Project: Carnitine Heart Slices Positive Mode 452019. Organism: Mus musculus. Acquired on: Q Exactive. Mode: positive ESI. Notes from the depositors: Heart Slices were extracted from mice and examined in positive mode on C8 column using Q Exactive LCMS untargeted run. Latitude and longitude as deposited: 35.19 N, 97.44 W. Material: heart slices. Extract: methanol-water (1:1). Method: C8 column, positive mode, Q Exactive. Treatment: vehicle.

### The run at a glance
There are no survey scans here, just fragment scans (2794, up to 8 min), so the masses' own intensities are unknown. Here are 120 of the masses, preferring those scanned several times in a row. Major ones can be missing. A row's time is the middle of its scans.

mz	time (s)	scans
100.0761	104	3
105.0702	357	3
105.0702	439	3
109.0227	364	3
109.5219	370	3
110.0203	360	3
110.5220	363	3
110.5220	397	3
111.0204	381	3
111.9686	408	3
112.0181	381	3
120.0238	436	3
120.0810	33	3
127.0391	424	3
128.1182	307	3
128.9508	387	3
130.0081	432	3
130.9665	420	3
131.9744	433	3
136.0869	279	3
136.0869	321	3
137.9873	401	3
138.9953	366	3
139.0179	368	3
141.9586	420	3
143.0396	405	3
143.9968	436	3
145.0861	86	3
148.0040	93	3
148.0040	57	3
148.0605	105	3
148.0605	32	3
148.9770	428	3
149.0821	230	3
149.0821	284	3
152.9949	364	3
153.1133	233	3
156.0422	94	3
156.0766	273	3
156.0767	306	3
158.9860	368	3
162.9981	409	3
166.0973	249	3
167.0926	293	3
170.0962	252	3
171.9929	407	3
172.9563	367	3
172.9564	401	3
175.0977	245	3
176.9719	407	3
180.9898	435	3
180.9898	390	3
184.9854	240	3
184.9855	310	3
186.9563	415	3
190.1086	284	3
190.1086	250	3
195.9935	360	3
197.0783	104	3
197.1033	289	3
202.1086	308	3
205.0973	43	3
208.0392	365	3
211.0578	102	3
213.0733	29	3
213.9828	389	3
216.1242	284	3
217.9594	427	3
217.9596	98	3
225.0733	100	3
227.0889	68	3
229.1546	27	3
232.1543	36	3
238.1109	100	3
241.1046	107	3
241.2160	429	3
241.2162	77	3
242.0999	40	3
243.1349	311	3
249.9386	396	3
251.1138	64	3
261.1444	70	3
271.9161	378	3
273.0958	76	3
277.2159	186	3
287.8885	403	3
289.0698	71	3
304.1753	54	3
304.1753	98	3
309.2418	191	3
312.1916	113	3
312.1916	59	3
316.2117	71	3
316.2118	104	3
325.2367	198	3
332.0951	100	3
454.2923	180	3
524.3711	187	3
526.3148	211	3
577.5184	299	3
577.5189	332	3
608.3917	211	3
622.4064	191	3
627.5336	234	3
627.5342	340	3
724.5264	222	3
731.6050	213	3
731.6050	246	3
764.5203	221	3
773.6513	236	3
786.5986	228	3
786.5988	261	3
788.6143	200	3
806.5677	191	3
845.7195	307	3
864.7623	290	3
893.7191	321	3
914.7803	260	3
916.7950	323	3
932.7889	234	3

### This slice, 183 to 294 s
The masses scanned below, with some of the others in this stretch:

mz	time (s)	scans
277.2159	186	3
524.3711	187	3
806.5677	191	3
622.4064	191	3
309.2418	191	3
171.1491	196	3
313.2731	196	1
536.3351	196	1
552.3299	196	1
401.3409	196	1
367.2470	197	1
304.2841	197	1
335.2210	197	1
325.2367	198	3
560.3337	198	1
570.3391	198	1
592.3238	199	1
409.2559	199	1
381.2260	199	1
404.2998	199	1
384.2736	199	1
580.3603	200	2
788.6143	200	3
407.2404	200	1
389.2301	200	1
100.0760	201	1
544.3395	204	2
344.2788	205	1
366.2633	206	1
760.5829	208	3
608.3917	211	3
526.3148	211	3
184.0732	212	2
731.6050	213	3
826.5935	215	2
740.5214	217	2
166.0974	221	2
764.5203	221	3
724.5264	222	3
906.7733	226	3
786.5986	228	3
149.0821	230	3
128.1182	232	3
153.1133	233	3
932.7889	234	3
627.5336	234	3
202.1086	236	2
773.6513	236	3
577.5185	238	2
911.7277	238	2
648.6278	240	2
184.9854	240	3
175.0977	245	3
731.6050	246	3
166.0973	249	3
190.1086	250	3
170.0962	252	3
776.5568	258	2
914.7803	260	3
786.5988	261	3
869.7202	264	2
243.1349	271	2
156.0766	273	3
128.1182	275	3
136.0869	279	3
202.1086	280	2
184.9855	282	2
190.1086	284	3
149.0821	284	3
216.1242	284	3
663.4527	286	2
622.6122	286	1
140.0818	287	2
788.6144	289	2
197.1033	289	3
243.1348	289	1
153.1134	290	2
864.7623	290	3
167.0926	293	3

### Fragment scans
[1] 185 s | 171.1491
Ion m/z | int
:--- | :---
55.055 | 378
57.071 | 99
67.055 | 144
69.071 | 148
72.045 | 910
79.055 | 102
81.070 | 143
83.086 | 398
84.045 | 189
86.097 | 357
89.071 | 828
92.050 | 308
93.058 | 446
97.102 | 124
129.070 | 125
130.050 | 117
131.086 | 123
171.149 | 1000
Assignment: C9H19N2O+; most likely C9H18N2O as [M+H]+. No structure assigned.
Ranked candidates for C9H18N2O [M+H]+: 3-Cyclohexyl-1,1-dimethylurea, CN(C)C(=O)NC1CCCCC1 (33%); other (67%)
Peaks: m/z 55.055 C4H7+ (C5H12N2O lost); m/z 57.071 C4H9+ (C5H10N2O lost); m/z 67.055 C5H7+ (C4H12N2O lost); m/z 69.071 C5H9+ (C4H10N2O lost); m/z 72.045 C3H6NO+ (C6H13N lost); m/z 79.055 C6H7+; m/z 81.070 C6H9+ (C3H10N2O lost); m/z 83.086 C6H11+ (C3H8N2O lost); m/z 84.045 C4H6NO+ (C5H13N lost); m/z 86.097 C5H12N+ (C4H7NO lost); m/z 89.071 C3H9N2O+ (C6H10 lost); m/z 92.050 C6H6N+; m/z 93.058 C6H7N+•; m/z 97.102 C7H13+ (C2H6N2O lost); m/z 171.149 C9H19N2O+ (precursor)

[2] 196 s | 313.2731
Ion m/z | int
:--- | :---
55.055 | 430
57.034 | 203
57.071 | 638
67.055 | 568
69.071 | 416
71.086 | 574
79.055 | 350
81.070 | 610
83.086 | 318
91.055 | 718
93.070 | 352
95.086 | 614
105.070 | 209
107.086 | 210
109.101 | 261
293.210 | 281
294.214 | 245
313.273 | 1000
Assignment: Composition C19H37O3+; not identified further.
Peaks: m/z 55.055 C4H7+; m/z 57.034 C3H5O+; m/z 57.071 C4H9+; m/z 67.055 C5H7+; m/z 69.071 C5H9+; m/z 71.086 C5H11+; m/z 79.055 C6H7+; m/z 81.070 C6H9+; m/z 83.086 C6H11+; m/z 91.055 C7H7+; m/z 93.070 C7H9+; m/z 95.086 C7H11+; m/z 105.070 C8H9+; m/z 107.086 C8H11+; m/z 109.101 C8H13+; m/z 313.273 C19H37O3+ (precursor)

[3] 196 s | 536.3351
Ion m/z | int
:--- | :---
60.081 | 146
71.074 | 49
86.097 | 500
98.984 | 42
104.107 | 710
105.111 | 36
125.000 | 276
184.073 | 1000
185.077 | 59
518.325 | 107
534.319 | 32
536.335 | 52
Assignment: C26H51NO8P+; most likely C26H50NO8P as [M+H]+. No structure assigned. Class: Glycerophospholipids.
Peaks: m/z 60.081 C3H10N+; m/z 86.097 C5H12N+; m/z 98.984 H4O4P+; m/z 104.107 C5H14NO+; m/z 125.000 C2H6O4P+; m/z 184.073 C5H15NO4P+; m/z 518.325 C26H49NO7P+ (H2O lost); m/z 536.335 C26H51NO8P+ (precursor)

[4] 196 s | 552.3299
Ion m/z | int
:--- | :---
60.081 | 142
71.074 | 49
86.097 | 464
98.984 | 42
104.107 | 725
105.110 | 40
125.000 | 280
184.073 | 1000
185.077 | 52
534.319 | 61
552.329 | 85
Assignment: Tentatively the lipid LPC 18:2;O2 (C26H50NO9P, [M+H]+).
Peaks: m/z 60.081 C3H10N+; m/z 86.097 C5H12N+; m/z 98.984 H4O4P+; m/z 104.107 C5H14NO+; m/z 125.000 C2H6O4P+; m/z 184.073 C5H15NO4P+; m/z 534.319 C26H49NO8P+ (H2O lost); m/z 552.329 C26H51NO9P+ (precursor)

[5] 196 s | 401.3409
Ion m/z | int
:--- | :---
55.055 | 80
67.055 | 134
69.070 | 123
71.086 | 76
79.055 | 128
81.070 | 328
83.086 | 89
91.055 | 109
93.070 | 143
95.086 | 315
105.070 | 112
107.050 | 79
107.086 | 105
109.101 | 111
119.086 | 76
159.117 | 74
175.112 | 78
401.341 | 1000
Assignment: Fragments with one fitting formula: 159.117 C12H15+, 119.086 C9H11+, 109.101 C8H13+, 107.086 C8H11+, 107.050 C7H7O+, 105.070 C8H9+, 95.086 C7H11+, 93.070 C7H9+, 91.055 C7H7+, 83.086 C6H11+, 81.070 C6H9+, 79.055 C6H7+, 71.086 C5H11+, 69.070 C5H9+, 67.055 C5H7+, 55.055 C4H7+. No confident formula. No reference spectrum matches.

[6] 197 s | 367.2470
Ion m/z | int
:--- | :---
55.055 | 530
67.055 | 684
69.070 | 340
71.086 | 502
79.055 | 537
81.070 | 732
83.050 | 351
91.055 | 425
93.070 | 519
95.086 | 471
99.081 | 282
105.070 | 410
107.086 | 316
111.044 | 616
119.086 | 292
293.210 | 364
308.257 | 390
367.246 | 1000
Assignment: Formula candidates: C21H35O5+, score 0.70. Assuming C21H35O5+: assigned product ions: 119.086 C9H11+, 111.044 C6H7O2+, 107.086 C8H11+, 105.070 C8H9+, 99.081 C6H11O+, 95.086 C7H11+, 93.070 C7H9+, 91.055 C7H7+, 83.050 C5H7O+, 81.070 C6H9+, 79.055 C6H7+, 71.086 C5H11+, 69.070 C5H9+, 67.055 C5H7+, 55.055 C4H7+. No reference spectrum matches.

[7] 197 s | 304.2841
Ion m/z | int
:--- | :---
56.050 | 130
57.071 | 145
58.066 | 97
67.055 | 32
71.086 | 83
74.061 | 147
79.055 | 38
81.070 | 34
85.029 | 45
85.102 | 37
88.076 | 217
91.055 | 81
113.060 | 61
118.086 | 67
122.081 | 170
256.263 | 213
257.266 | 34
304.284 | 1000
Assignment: Fragments with one fitting formula: 122.081 C4H12NO3+, 118.086 C5H12NO2+, 91.055 C7H7+, 88.076 C4H10NO+, 85.102 C6H13+, 85.029 C4H5O2+, 81.070 C6H9+, 79.055 C6H7+, 74.061 C3H8NO+, 71.086 C5H11+, 67.055 C5H7+, 58.066 C3H8N+, 57.071 C4H9+, 56.050 C3H6N+. No confident formula. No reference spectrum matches.

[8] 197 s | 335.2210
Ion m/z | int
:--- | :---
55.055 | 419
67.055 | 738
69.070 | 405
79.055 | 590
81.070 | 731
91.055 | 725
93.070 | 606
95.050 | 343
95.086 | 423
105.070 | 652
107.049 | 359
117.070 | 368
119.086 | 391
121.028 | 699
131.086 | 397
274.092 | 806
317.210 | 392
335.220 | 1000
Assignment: Fragments with one fitting formula: 131.086 C10H11+, 119.086 C9H11+, 117.070 C9H9+, 107.049 C7H7O+, 105.070 C8H9+, 95.086 C7H11+, 95.050 C6H7O+, 93.070 C7H9+, 91.055 C7H7+, 81.070 C6H9+, 79.055 C6H7+, 69.070 C5H9+, 67.055 C5H7+, 55.055 C4H7+. No confident formula. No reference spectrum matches.

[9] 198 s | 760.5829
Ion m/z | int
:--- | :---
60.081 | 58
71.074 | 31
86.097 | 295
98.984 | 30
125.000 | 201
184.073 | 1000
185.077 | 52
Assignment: phosphatidylcholine; PC 34:1; C42H82NO8P; [M+H]+.
Peaks: m/z 60.081 C3H10N+; m/z 86.097 C5H12N+; m/z 125.000 C2H6O4P+; m/z 184.073 C5H15NO4P+

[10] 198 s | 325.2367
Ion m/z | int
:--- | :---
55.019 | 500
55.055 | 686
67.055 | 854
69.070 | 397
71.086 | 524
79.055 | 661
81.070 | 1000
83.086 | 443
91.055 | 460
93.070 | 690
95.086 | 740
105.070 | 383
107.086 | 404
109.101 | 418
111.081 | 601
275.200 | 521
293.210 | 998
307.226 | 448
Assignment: Composition C19H33O4+; not identified further.
Peaks: m/z 55.019 C3H3O+; m/z 55.055 C4H7+; m/z 67.055 C5H7+; m/z 69.070 C5H9+; m/z 71.086 C5H11+; m/z 79.055 C6H7+; m/z 81.070 C6H9+; m/z 83.086 C6H11+; m/z 91.055 C7H7+; m/z 93.070 C7H9+; m/z 95.086 C7H11+; m/z 105.070 C8H9+; m/z 107.086 C8H11+; m/z 109.101 C8H13+; m/z 111.081 C7H11O+; m/z 307.226 C19H31O3+ (H2O lost)

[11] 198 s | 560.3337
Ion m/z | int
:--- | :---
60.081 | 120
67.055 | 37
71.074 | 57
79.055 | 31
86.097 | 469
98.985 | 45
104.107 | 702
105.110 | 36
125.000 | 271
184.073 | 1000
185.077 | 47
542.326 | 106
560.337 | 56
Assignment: C28H51NO8P+; most likely C28H50NO8P as [M+H]+. No structure assigned.
Peaks: m/z 60.081 C3H10N+; m/z 86.097 C5H12N+; m/z 98.985 H4O4P+; m/z 104.107 C5H14NO+; m/z 125.000 C2H6O4P+; m/z 184.073 C5H15NO4P+; m/z 542.326 C28H49NO7P+ (H2O lost); m/z 560.337 C28H51NO8P+ (precursor)

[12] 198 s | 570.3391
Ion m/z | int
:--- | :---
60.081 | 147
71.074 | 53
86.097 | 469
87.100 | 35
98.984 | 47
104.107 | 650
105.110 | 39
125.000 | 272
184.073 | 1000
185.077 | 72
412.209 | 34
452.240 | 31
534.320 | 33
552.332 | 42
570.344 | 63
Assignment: Formula candidates: C26H53NO10P+, score 0.76; C31H49NNaO7+, score 0.21. If right, neutral C26H52NO10P, [M+H]+. Assuming C26H53NO10P+: fragment formulas: 552.332 C26H51NO9P+, 184.073 C5H15NO4P+, 125.000 C2H6O4P+, 104.107 C5H14NO+, 98.984 H4O4P+, 86.097 C5H12N+, 60.081 C3H10N+. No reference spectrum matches.

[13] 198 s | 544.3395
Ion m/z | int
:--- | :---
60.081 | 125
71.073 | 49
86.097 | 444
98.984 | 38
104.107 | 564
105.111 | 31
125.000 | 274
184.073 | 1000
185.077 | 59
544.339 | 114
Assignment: [M+H]+ of LPC 20:4, C28H50NO7P (rule-based lipid annotation). Double-bond position and branching are not determined.
Peaks: m/z 60.081 C3H10N+; m/z 86.097 C5H12N+; m/z 104.107 C5H14NO+; m/z 125.000 C2H6O4P+; m/z 184.073 C5H15NO4P+; m/z 544.339 C28H51NO7P+ (precursor)

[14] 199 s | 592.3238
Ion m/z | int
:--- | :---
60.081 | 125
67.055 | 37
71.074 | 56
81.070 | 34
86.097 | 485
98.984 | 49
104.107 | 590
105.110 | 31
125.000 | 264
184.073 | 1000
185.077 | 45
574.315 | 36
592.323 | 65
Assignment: Tentatively 2-(prostaglandin H2)-glycero-3-phosphocholine, CCCCCC(O)C=CC1C2CC(OO2)C1CC=CCCCC(=O)OC(CO)COP(=O)([O-])OCC[N+](C)(C)C or a related isomer (C28H50NO10P, [M+H]+).
Ranked candidates for C28H50NO10P [M+H]+: 2-(prostaglandin H2)-glycero-3-phosphocholine, CCCCCC(O)C=CC1C2CC(OO2)C1CC=CCCCC(=O)OC(CO)COP(=O)([O-])OCC[N+](C)(C)C (17%); 2-(prostaglandin E2)-glycero-3-phosphocholine, CCCCCC(O)C=CC1C(O)CC(=O)C1CC=CCCCC(=O)OC(CO)COP(=O)([O-])OCC[N+](C)(C)C (12%); other (71%)
Peaks: m/z 60.081 C3H10N+; m/z 86.097 C5H12N+; m/z 98.984 H4O4P+; m/z 104.107 C5H14NO+; m/z 125.000 C2H6O4P+; m/z 184.073 C5H15NO4P+; m/z 592.323 C28H51NO10P+ (precursor)

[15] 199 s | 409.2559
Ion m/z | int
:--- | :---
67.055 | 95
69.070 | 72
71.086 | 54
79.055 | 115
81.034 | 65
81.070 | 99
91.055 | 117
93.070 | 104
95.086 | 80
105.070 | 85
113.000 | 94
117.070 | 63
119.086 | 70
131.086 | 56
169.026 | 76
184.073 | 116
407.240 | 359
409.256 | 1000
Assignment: Fragments with one fitting formula: 131.086 C10H11+, 119.086 C9H11+, 117.070 C9H9+, 105.070 C8H9+, 95.086 C7H11+, 93.070 C7H9+, 91.055 C7H7+, 81.070 C6H9+, 81.034 C5H5O+, 79.055 C6H7+, 71.086 C5H11+, 69.070 C5H9+, 67.055 C5H7+. No confident formula. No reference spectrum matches.

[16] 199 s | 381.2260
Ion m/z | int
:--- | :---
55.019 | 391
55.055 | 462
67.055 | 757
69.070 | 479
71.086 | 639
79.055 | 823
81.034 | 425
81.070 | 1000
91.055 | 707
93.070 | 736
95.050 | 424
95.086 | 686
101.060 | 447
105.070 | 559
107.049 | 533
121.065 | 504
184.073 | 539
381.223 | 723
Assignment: Fragments with one fitting formula: 121.065 C8H9O+, 107.049 C7H7O+, 105.070 C8H9+, 101.060 C5H9O2+, 95.086 C7H11+, 95.050 C6H7O+, 93.070 C7H9+, 91.055 C7H7+, 81.070 C6H9+, 81.034 C5H5O+, 79.055 C6H7+, 71.086 C5H11+, 69.070 C5H9+, 67.055 C5H7+, 55.055 C4H7+, 55.019 C3H3O+. No confident formula. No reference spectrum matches.

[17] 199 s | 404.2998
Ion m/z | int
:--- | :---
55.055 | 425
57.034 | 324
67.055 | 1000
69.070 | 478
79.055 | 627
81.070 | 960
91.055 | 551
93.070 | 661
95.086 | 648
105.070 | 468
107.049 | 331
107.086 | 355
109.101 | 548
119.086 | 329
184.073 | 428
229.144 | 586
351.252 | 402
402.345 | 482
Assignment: Formula candidates: C21H42NO6+, score 0.74. Assuming C21H42NO6+: assigned product ions: 229.144 C12H21O4+, 119.086 C9H11+, 109.101 C8H13+, 107.086 C8H11+, 107.049 C7H7O+, 105.070 C8H9+, 95.086 C7H11+, 93.070 C7H9+, 91.055 C7H7+, 81.070 C6H9+, 79.055 C6H7+, 69.070 C5H9+, 67.055 C5H7+, 57.034 C3H5O+, 55.055 C4H7+. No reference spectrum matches.

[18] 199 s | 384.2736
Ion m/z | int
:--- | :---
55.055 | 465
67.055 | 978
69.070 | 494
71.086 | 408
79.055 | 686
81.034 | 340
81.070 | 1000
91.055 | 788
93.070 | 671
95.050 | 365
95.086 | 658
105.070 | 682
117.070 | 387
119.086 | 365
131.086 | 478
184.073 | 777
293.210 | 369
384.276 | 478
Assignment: Formula candidates: C21H38NO5+, score 0.87. Assuming C21H38NO5+: assigned ions: 131.086 C10H11+, 119.086 C9H11+, 117.070 C9H9+, 105.070 C8H9+, 95.086 C7H11+, 95.050 C6H7O+, 93.070 C7H9+, 91.055 C7H7+, 81.070 C6H9+, 81.034 C5H5O+, 79.055 C6H7+, 71.086 C5H11+, 69.070 C5H9+, 67.055 C5H7+, 55.055 C4H7+. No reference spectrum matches.

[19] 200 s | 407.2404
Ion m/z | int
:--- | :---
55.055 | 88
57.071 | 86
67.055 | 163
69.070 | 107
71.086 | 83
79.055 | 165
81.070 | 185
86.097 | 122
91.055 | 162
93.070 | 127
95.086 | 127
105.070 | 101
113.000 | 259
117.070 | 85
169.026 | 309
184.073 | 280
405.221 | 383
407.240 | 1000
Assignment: Fragments with one fitting formula: 117.070 C9H9+, 105.070 C8H9+, 95.086 C7H11+, 93.070 C7H9+, 91.055 C7H7+, 86.097 C5H12N+, 81.070 C6H9+, 79.055 C6H7+, 71.086 C5H11+, 69.070 C5H9+, 67.055 C5H7+, 57.071 C4H9+, 55.055 C4H7+. No confident formula. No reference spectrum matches.

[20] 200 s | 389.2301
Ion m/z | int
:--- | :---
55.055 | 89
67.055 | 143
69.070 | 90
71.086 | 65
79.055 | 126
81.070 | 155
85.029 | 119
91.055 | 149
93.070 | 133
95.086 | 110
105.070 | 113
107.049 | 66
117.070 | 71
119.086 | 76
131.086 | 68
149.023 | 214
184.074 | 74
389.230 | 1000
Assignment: Fragments with one fitting formula: 131.086 C10H11+, 119.086 C9H11+, 117.070 C9H9+, 107.049 C7H7O+, 105.070 C8H9+, 95.086 C7H11+, 93.070 C7H9+, 91.055 C7H7+, 85.029 C4H5O2+, 81.070 C6H9+, 79.055 C6H7+, 71.086 C5H11+, 69.070 C5H9+, 67.055 C5H7+, 55.055 C4H7+. No confident formula. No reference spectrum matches.

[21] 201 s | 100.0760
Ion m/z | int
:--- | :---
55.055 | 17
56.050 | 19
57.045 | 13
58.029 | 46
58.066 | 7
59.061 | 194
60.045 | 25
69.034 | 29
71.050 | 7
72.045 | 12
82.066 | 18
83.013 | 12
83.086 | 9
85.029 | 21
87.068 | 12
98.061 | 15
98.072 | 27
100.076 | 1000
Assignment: Composition C5H10NO+; not identified further.

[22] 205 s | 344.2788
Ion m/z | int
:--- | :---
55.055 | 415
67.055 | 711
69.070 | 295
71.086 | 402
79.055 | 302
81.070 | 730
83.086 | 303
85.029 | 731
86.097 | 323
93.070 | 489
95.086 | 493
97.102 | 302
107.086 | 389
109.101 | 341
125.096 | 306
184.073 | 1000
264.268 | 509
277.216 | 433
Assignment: Fragments with one fitting formula: 109.101 C8H13+, 107.086 C8H11+, 97.102 C7H13+, 95.086 C7H11+, 93.070 C7H9+, 86.097 C5H12N+, 85.029 C4H5O2+, 83.086 C6H11+, 81.070 C6H9+, 79.055 C6H7+, 71.086 C5H11+, 69.070 C5H9+, 67.055 C5H7+, 55.055 C4H7+. No confident formula. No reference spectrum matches.

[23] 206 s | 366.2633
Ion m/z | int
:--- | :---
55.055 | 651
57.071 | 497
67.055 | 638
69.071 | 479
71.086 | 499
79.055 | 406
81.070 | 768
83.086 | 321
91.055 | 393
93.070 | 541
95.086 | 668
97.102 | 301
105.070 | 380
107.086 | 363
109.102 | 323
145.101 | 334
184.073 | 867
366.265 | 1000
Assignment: Fragments with one fitting formula: 145.101 C11H13+, 109.102 C8H13+, 107.086 C8H11+, 105.070 C8H9+, 97.102 C7H13+, 95.086 C7H11+, 93.070 C7H9+, 91.055 C7H7+, 83.086 C6H11+, 81.070 C6H9+, 79.055 C6H7+, 71.086 C5H11+, 69.071 C5H9+, 67.055 C5H7+, 57.071 C4H9+, 55.055 C4H7+. No confident formula. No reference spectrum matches.

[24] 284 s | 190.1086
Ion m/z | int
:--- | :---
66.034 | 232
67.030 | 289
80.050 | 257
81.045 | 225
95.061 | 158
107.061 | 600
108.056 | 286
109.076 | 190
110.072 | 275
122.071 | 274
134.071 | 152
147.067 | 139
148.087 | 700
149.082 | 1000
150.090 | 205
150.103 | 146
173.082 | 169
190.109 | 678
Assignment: Composition C9H12N5+; not identified further.
Peaks: m/z 66.034 C4H4N+ (C5H8N4 lost); m/z 67.030 C3H3N2+ (C6H9N3 lost); m/z 80.050 C5H6N+ (C4H6N4 lost); m/z 81.045 C4H5N2+ (C5H7N3 lost); m/z 95.061 C5H7N2+ (C4H5N3 lost); m/z 107.061 C6H7N2+ (C3H5N3 lost); m/z 108.056 C5H6N3+ (C4H6N2 lost); m/z 109.076 C6H9N2+ (C3H3N3 lost); m/z 110.072 C5H8N3+ (C4H4N2 lost); m/z 122.071 C6H8N3+ (C3H4N2 lost); m/z 134.071 C7H8N3+ (C2H4N2 lost); m/z 147.067 C7H7N4+ (C2H5N lost); m/z 148.087 C8H10N3+ (CH2N2 lost); m/z 149.082 C7H9N4+ (C2H3N lost); m/z 150.103 C8H12N3+ (CN2 lost); m/z 173.082 C9H9N4+ (NH3 lost); m/z 190.109 C9H12N5+ (precursor)

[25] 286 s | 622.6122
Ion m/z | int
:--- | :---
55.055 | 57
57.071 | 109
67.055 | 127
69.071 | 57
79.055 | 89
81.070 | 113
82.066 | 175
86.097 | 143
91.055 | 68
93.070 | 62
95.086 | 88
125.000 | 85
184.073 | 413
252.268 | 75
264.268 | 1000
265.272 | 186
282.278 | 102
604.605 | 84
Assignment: [M+H]+ of Cer 18:1;O2/22:0, C40H79NO3 (rule-based lipid annotation).
Peaks: m/z 55.055 C4H7+; m/z 57.071 C4H9+; m/z 67.055 C5H7+; m/z 69.071 C5H9+; m/z 79.055 C6H7+; m/z 81.070 C6H9+; m/z 82.066 C5H8N+; m/z 91.055 C7H7+; m/z 93.070 C7H9+; m/z 95.086 C7H11+; m/z 264.268 C18H34N+; m/z 604.605 C40H78NO2+ (H2O lost)

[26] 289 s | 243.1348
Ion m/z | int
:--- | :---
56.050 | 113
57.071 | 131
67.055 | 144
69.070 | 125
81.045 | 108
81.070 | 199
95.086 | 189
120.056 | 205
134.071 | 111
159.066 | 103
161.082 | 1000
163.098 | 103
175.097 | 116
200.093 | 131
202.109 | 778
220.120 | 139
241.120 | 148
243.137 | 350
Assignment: Composition C12H15N6+; not identified further. This ion alone may not settle the call.
Peaks: m/z 56.050 C3H6N+ (C9H9N5 lost); m/z 57.071 C4H9+ (C8H6N6 lost); m/z 67.055 C5H7+ (C7H8N6 lost); m/z 69.070 C5H9+ (C7H6N6 lost); m/z 81.045 C4H5N2+ (C8H10N4 lost); m/z 81.070 C6H9+ (C6H6N6 lost); m/z 95.086 C7H11+ (C5H4N6 lost); m/z 120.056 C6H6N3+ (C6H9N3 lost); m/z 134.071 C7H8N3+ (C5H7N3 lost); m/z 159.066 C8H7N4+ (C4H8N2 lost); m/z 161.082 C8H9N4+ (C4H6N2 lost); m/z 163.098 C8H11N4+ (C4H4N2 lost); m/z 175.097 C9H11N4+ (C3H4N2 lost); m/z 200.093 C10H10N5+ (C2H5N lost); m/z 202.109 C10H12N5+ (C2H3N lost); m/z 243.137 C12H15N6+ (precursor)

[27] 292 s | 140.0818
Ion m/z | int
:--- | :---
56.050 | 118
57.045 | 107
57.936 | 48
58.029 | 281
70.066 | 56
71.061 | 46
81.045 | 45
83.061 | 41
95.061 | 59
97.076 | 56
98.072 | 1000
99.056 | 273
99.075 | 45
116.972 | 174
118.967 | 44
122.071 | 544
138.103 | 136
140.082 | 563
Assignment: C6H10N3O+; most likely C6H9N3O as [M+H]+. No structure assigned.
Peaks: m/z 56.050 C3H6N+ (C3H4N2O lost); m/z 57.045 C2H5N2+ (C4H5NO lost); m/z 58.029 C2H4NO+ (C4H6N2 lost); m/z 70.066 C4H8N+ (C2H2N2O lost); m/z 71.061 C3H7N2+ (C3H3NO lost); m/z 81.045 C4H5N2+ (C2H5NO lost); m/z 83.061 C4H7N2+ (C2H3NO lost); m/z 95.061 C5H7N2+ (CH3NO lost); m/z 97.076 C5H9N2+ (HNCO lost); m/z 98.072 C4H8N3+ (C2H2O lost); m/z 99.056 C4H7N2O+ (C2H3N lost); m/z 122.071 C6H8N3+ (H2O lost); m/z 140.082 C6H10N3O+ (precursor)

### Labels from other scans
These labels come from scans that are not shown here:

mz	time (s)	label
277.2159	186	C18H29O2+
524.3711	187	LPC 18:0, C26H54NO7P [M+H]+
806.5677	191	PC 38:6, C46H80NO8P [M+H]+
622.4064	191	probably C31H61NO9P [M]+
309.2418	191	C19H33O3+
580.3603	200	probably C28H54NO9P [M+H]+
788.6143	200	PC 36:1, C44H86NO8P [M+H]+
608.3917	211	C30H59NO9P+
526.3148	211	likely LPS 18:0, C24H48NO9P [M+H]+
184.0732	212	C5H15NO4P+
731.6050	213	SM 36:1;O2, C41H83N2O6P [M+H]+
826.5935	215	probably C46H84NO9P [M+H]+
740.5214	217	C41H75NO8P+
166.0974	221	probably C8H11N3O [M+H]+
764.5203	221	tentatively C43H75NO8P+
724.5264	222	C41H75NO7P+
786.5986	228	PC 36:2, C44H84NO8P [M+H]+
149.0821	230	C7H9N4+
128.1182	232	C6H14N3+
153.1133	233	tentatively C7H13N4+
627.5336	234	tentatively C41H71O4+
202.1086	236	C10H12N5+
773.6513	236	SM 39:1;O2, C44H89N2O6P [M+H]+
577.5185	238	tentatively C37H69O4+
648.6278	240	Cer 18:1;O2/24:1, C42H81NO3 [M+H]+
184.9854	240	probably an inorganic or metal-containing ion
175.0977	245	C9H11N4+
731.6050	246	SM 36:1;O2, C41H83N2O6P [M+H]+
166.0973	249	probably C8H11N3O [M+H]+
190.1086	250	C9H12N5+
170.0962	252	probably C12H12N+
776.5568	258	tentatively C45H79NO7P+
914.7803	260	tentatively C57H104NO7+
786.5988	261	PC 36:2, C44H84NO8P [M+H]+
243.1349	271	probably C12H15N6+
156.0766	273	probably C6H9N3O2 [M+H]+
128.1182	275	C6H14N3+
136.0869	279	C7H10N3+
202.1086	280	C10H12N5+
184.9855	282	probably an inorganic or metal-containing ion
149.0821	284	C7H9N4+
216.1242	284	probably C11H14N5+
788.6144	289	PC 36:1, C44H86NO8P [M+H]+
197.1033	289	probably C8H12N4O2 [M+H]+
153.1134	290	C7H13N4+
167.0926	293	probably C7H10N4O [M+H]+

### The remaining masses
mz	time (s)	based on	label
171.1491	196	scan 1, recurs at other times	probably C9H18N2O [M+H]+ (perhaps background, or a peak's tail)
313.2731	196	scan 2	C19H37O3+
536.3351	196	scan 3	probably C26H50NO8P [M+H]+
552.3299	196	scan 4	tentatively LPC 18:2;O2, C26H50NO9P [M+H]+
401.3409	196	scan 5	unknown
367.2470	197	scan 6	unknown
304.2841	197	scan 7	unknown
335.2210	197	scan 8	unknown
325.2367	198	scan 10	C19H33O4+
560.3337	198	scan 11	probably C28H50NO8P [M+H]+
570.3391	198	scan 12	unknown
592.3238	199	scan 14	tentatively 2-(prostaglandin H2)-glycero-3-phosphocholine or an isomer, C28H50NO10P [M+H]+
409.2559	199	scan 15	unknown
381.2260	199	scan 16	unknown
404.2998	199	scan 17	unknown
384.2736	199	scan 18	unknown
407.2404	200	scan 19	unknown
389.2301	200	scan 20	unknown
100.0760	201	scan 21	probably C5H10NO+
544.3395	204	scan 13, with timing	LPC 20:4, C28H50NO7P [M+H]+, though it may just be [M+H-2H2O]+ of the molecule that gives 580.3603 (C28H54NO9P)
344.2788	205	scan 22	unknown
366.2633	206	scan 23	unknown
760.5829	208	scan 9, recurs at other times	PC 34:1, C42H82NO8P [M+H]+ (perhaps background, or a peak's tail)
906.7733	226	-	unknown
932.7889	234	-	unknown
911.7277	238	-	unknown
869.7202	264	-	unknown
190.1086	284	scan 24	C9H12N5+
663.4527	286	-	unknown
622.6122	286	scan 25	Cer 18:1;O2/22:0, C40H79NO3 [M+H]+
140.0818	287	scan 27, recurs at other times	probably C6H9N3O [M+H]+ (perhaps background, or a peak's tail)
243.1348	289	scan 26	probably C12H15N6+
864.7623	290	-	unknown